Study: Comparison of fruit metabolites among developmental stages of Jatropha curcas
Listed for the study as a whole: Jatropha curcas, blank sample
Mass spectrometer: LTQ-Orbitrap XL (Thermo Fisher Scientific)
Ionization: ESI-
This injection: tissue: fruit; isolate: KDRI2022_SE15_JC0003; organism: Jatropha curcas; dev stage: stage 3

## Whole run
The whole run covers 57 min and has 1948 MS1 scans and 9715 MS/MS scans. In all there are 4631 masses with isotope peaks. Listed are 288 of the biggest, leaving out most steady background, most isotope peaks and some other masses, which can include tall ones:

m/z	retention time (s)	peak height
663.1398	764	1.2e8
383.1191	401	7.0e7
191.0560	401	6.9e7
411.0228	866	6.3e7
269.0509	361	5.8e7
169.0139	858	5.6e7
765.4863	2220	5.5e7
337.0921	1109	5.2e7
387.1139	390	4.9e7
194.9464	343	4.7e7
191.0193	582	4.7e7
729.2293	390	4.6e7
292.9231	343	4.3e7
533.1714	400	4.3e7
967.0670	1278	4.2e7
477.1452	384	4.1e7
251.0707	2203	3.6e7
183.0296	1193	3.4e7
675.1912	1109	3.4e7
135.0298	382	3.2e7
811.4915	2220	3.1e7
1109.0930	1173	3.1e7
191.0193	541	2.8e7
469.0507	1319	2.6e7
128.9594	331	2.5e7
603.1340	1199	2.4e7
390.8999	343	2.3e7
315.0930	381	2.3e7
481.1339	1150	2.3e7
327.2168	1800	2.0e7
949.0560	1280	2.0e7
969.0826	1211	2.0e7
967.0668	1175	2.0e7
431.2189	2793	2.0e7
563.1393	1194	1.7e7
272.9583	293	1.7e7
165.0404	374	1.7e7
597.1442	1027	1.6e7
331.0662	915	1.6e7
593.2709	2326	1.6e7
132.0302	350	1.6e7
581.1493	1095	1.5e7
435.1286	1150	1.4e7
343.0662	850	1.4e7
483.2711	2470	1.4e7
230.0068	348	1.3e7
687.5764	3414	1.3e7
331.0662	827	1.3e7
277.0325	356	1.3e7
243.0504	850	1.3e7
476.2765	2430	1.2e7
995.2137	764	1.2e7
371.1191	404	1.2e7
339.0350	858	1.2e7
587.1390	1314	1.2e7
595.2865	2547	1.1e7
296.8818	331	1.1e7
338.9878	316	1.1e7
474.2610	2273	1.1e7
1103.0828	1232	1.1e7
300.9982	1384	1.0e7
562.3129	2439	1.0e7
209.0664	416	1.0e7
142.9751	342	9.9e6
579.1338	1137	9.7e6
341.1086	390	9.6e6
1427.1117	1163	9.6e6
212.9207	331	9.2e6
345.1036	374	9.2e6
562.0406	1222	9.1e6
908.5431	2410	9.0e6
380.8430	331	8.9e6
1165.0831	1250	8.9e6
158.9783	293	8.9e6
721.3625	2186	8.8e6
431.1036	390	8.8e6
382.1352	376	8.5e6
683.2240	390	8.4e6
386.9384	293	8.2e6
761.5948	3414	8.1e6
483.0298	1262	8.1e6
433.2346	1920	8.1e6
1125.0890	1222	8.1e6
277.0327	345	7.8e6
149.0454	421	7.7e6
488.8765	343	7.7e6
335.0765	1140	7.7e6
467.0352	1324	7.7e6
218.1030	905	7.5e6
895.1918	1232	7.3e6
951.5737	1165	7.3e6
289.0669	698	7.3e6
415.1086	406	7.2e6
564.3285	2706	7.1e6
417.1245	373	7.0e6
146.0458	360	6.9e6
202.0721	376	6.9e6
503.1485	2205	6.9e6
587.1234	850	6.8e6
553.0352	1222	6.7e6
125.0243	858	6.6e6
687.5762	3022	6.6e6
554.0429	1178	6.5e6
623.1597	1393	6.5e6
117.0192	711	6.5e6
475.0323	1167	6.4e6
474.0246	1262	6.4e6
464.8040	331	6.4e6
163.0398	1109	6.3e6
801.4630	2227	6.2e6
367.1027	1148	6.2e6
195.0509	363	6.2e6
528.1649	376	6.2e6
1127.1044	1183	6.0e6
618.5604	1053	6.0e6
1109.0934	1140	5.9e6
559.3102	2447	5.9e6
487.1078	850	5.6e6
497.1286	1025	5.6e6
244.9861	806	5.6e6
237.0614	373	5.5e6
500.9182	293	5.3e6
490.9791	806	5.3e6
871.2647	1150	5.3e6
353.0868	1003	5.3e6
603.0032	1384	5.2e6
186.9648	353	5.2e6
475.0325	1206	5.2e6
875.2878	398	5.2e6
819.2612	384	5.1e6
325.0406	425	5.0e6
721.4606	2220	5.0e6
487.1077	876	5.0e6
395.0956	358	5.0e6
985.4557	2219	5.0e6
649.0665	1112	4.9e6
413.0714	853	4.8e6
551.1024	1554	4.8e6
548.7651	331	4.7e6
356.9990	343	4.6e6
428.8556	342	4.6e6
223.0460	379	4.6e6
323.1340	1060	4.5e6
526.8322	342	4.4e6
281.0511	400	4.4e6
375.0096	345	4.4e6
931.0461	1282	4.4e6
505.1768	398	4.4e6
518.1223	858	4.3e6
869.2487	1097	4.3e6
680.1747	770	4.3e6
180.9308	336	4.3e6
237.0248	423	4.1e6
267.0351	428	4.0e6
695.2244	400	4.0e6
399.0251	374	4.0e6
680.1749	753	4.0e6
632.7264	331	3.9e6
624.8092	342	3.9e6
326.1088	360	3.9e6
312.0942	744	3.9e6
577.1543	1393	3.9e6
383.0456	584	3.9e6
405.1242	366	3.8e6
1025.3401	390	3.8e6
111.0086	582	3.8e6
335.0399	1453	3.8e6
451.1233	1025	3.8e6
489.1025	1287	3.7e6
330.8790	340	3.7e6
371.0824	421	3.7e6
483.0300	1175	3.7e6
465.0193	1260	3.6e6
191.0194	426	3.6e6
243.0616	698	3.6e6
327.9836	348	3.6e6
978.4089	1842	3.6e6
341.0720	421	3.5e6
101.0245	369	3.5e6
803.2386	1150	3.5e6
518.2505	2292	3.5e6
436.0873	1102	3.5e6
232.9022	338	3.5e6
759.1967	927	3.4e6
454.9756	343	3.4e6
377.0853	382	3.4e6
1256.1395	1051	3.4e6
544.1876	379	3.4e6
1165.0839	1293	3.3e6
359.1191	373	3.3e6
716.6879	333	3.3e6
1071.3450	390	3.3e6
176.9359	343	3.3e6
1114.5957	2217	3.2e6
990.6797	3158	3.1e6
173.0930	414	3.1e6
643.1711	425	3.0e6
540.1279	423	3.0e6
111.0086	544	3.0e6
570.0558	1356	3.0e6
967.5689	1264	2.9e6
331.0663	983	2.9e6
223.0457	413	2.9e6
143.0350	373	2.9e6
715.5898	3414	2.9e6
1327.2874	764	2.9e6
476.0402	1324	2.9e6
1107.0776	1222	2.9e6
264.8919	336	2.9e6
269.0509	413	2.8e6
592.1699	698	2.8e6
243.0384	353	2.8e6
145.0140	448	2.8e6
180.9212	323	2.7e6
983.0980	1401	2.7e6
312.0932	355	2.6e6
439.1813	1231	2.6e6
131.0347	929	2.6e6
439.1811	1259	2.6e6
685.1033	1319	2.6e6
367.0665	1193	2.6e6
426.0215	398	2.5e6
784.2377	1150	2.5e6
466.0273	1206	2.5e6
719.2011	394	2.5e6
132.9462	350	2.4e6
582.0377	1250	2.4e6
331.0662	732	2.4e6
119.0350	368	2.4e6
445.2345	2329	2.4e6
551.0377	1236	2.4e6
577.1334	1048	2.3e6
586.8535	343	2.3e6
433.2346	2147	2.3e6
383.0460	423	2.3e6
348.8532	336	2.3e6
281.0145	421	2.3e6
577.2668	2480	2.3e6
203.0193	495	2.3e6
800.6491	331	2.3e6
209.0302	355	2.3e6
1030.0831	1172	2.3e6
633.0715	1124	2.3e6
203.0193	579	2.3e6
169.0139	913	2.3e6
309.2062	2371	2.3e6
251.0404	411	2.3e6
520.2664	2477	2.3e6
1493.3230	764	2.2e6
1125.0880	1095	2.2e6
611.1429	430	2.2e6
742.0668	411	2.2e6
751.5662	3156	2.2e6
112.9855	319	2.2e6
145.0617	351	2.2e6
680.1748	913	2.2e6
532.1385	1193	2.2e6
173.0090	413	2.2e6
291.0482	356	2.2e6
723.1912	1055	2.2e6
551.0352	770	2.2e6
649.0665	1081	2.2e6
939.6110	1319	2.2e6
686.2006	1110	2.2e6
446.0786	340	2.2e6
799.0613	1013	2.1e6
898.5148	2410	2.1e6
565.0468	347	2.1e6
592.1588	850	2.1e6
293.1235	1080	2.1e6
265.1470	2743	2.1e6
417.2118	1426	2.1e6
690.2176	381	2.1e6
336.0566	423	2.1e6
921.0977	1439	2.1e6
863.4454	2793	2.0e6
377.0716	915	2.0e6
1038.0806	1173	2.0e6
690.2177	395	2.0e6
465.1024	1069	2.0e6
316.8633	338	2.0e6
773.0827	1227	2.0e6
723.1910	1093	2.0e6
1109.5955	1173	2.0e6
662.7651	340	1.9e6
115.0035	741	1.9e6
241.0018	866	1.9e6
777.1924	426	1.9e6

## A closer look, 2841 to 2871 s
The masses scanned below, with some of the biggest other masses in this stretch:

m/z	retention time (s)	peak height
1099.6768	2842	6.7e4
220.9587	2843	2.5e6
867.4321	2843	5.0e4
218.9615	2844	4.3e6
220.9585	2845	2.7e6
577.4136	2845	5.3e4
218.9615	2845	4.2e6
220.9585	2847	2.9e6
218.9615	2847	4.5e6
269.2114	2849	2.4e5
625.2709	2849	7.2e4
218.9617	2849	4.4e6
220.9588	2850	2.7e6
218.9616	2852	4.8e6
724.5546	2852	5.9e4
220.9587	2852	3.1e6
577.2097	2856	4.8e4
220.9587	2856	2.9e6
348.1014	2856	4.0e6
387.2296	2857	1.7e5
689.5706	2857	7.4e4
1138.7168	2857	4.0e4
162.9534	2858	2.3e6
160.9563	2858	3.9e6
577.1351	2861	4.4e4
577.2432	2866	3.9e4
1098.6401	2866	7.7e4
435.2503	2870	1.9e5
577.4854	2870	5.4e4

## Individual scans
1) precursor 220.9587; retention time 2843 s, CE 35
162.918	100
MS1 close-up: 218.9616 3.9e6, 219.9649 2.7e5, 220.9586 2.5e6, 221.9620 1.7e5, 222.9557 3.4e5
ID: Best ion formula, uncertain: C8H5Cl2O3-. What was isolated is the M+2 isotope of that ion.

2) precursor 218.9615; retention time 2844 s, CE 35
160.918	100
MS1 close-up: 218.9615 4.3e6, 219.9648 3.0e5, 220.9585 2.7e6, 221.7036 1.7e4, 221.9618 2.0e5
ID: Ion formula C8H5Cl2O3-; adduct and structure open. A better scan would help confirm this. Much of the strong signal is not assigned to this ion.

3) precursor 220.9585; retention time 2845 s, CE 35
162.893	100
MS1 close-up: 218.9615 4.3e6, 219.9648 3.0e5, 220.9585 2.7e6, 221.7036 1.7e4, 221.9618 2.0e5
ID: Best ion formula, uncertain: C8H5Cl2O3-. What was isolated is the M+2 isotope of that ion.

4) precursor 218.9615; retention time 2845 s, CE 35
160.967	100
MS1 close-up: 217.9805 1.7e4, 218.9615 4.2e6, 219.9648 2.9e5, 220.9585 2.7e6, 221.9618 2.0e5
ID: Best ion formula, uncertain: C8H5Cl2O3-. Much of the strong signal is not assigned to this ion.

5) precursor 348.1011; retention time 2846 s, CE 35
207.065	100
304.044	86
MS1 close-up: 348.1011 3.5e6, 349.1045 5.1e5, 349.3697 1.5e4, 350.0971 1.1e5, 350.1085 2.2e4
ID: [M-H]- of C16H19N3O4S; a weak lead is Ampicillin, CC1(C)SC2C(NC(=O)C(N)c3ccccc3)C(=O)N2C1C(=O)O or something close to it.
Possible structures for C16H19N3O4S [M-H]- (probability): Ampicillin, CC1(C)SC2C(NC(=O)C(N)c3ccccc3)C(=O)N2C1C(=O)O, p=0.37; Penicillin T, CC1(C)SC2C(NC(=O)Cc3ccc(N)cc3)C(=O)N2C1C(=O)O, p=0.05; something else, p=0.58
Assigned peaks: 207.065: C11H11O4- loss of C5H7N3S

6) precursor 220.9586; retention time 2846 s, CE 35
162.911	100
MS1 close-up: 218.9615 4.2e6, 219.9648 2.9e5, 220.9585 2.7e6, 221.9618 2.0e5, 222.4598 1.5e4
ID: Best ion formula, uncertain: C8H5Cl2O3-. What was isolated is the M+2 isotope of that ion.

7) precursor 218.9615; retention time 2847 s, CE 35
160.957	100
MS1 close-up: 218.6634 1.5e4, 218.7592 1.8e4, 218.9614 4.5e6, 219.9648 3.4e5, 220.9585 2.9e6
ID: [M-H]- of C8H6Cl2O3; best candidate, uncertain: 2,4-Dichlorophenoxyacetic acid, O=C(O)COc1ccc(Cl)cc1Cl.
Possible structures for C8H6Cl2O3 [M-H]- (probability): 2,4-Dichlorophenoxyacetic acid, O=C(O)COc1ccc(Cl)cc1Cl, p=0.56; something else, p=0.44
Assigned peaks: 160.957: C6H3Cl2O- loss of C2H2O2

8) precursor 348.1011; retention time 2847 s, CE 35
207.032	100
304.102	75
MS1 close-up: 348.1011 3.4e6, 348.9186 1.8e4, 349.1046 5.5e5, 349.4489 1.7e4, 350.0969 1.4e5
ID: [M-H]- of C16H19N3O4S; a weak lead is Ampicillin, CC1(C)SC2C(NC(=O)C(N)c3ccccc3)C(=O)N2C1C(=O)O or something close to it. A better scan would help confirm this.

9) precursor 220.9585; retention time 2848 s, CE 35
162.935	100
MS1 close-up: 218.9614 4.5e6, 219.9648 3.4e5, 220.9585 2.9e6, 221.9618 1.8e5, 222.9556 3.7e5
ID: [M-H]- of C8H6Cl2O3; best candidate, uncertain: 2,4-Dichlorophenoxyacetic acid, O=C(O)COc1ccc(Cl)cc1Cl. Likely class: Benzene and substituted derivatives. What was isolated is the M+2 isotope of that ion.

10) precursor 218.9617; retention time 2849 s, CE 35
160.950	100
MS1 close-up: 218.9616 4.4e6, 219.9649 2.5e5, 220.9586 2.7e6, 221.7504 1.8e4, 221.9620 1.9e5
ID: Best ion formula, uncertain: C8H5Cl2O3-. Much of the strong signal is not assigned to this ion.

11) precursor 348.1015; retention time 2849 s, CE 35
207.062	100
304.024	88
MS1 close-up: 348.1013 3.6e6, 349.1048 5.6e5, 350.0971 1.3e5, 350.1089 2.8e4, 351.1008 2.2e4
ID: Likely Ampicillin, CC1(C)SC2C(NC(=O)C(N)c3ccccc3)C(=O)N2C1C(=O)O or a close isomer (C16H19N3O4S, [M-H]-).
Possible structures for C16H19N3O4S [M-H]- (probability): Ampicillin, CC1(C)SC2C(NC(=O)C(N)c3ccccc3)C(=O)N2C1C(=O)O, p=0.28; Penicillin T, CC1(C)SC2C(NC(=O)Cc3ccc(N)cc3)C(=O)N2C1C(=O)O, p=0.05; something else, p=0.67
Assigned peaks: 207.062: C10H11N2OS- loss of C6H7NO3

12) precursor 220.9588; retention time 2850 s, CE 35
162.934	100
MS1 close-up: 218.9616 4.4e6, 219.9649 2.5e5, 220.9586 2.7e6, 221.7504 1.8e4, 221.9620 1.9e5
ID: Ion formula C8H5Cl2O3-; adduct and structure open. What was isolated is the M+2 isotope of that ion.

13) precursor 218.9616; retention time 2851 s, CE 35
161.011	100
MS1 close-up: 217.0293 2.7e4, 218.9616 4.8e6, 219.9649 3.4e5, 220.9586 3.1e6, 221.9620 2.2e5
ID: Ion formula C8H5Cl2O3-; adduct and structure open. A better scan would help confirm this. Much of the strong signal is not assigned to this ion.

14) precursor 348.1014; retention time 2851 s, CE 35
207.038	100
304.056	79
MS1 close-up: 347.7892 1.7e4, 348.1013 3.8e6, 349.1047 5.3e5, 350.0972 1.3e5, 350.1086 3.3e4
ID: Best ion formula, uncertain: C16H18N3O4S-. A better scan would help confirm this. Much of the strong signal is not assigned to this ion.

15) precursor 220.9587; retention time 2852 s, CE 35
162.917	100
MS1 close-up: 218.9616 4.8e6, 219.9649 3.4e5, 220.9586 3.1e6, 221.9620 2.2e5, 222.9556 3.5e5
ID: Ion formula C8H5Cl2O3-; adduct and structure open. What was isolated is the M+2 isotope of that ion.

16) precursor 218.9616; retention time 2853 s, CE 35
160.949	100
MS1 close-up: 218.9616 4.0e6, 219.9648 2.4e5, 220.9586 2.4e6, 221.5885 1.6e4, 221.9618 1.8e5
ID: Best ion formula, uncertain: C8H5Cl2O3-. A better scan would help confirm this. Much of the strong signal is not assigned to this ion.

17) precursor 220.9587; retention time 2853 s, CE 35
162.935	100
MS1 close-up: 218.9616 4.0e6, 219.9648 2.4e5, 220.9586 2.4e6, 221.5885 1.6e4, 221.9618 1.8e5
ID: [M-H]- of C8H6Cl2O3; best candidate, uncertain: 2,4-Dichlorophenoxyacetic acid, O=C(O)COc1ccc(Cl)cc1Cl. What was isolated is the M+2 isotope of that ion.

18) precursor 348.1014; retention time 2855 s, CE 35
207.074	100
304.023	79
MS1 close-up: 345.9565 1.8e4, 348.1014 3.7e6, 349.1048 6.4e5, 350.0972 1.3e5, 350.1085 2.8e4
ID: [M-H]- of C16H19N3O4S; a weak lead is Ampicillin, CC1(C)SC2C(NC(=O)C(N)c3ccccc3)C(=O)N2C1C(=O)O or something close to it. A better scan would help confirm this.

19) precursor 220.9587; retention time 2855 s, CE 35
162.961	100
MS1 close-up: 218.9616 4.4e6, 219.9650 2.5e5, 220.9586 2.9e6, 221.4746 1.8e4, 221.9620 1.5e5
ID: Ion formula C8H5Cl2O3-; adduct and structure open. What was isolated is the M+2 isotope of that ion.

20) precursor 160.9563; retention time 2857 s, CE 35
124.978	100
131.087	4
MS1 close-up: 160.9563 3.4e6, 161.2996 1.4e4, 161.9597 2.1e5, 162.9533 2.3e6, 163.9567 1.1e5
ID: Ion formula C6H3Cl2O-; adduct and structure open. Possibly formed in the source. Much of the strong signal is not assigned to this ion.

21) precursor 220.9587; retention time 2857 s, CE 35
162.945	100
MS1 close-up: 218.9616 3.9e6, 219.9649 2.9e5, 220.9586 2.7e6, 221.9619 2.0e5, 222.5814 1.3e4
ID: Ion formula C8H5Cl2O3-; adduct and structure open. What was isolated is the M+2 isotope of that ion.

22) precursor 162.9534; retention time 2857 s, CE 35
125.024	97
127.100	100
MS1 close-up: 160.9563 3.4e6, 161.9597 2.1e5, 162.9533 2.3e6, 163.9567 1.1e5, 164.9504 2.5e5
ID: Reads as inorganic or metal-containing ion. A better scan would help confirm this.

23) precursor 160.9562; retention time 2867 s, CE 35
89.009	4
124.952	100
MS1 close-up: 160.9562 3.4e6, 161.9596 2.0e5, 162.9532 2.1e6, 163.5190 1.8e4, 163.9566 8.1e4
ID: Best ion formula, uncertain: C6H3Cl2O-. Possibly formed in the source. Much of the strong signal is not assigned to this ion.

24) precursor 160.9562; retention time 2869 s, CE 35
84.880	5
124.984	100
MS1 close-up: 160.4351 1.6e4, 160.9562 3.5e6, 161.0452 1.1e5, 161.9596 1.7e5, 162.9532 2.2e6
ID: Best ion formula, uncertain: C6H3Cl2O-. Much of the strong signal is not assigned to this ion.

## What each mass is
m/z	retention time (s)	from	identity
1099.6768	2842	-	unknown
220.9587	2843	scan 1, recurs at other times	perhaps an isotope peak of C8H5Cl2O3- (perhaps background, or a peak's tail)
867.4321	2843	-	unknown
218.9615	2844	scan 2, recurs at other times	probably C8H5Cl2O3- (the spectrum may be mixed) (perhaps background, or a peak's tail)
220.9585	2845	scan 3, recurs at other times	perhaps an isotope peak of C8H5Cl2O3- (perhaps background, or a peak's tail)
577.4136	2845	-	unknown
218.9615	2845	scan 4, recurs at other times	tentatively C8H5Cl2O3- (the spectrum may be mixed) (perhaps background, or a peak's tail)
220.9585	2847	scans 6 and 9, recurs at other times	perhaps an isotope peak of C8H5Cl2O3- (perhaps background, or a peak's tail)
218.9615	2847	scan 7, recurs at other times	tentatively 2,4-Dichlorophenoxyacetic acid, C8H6Cl2O3 [M-H]- (perhaps background, or a peak's tail)
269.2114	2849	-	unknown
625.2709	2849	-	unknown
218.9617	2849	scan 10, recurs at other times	tentatively C8H5Cl2O3- (the spectrum may be mixed) (perhaps background, or a peak's tail)
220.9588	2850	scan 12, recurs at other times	perhaps an isotope peak of C8H5Cl2O3- (perhaps background, or a peak's tail)
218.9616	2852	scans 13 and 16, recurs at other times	probably C8H5Cl2O3- (the spectrum may be mixed) (perhaps background, or a peak's tail)
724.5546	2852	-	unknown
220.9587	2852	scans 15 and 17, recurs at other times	perhaps an isotope peak of C8H5Cl2O3- (perhaps background, or a peak's tail)
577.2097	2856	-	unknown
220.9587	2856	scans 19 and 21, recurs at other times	perhaps an isotope peak of C8H5Cl2O3- (perhaps background, or a peak's tail)
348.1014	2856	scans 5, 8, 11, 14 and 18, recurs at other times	likely Ampicillin or an isomer, C16H19N3O4S [M-H]- (perhaps background, or a peak's tail)
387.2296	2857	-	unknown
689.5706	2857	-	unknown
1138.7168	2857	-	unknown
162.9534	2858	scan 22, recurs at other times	probably an inorganic or metal-containing ion (perhaps background, or a peak's tail)
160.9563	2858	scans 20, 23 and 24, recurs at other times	probably C6H3Cl2O- (the spectrum may be mixed) (perhaps background, or a peak's tail)
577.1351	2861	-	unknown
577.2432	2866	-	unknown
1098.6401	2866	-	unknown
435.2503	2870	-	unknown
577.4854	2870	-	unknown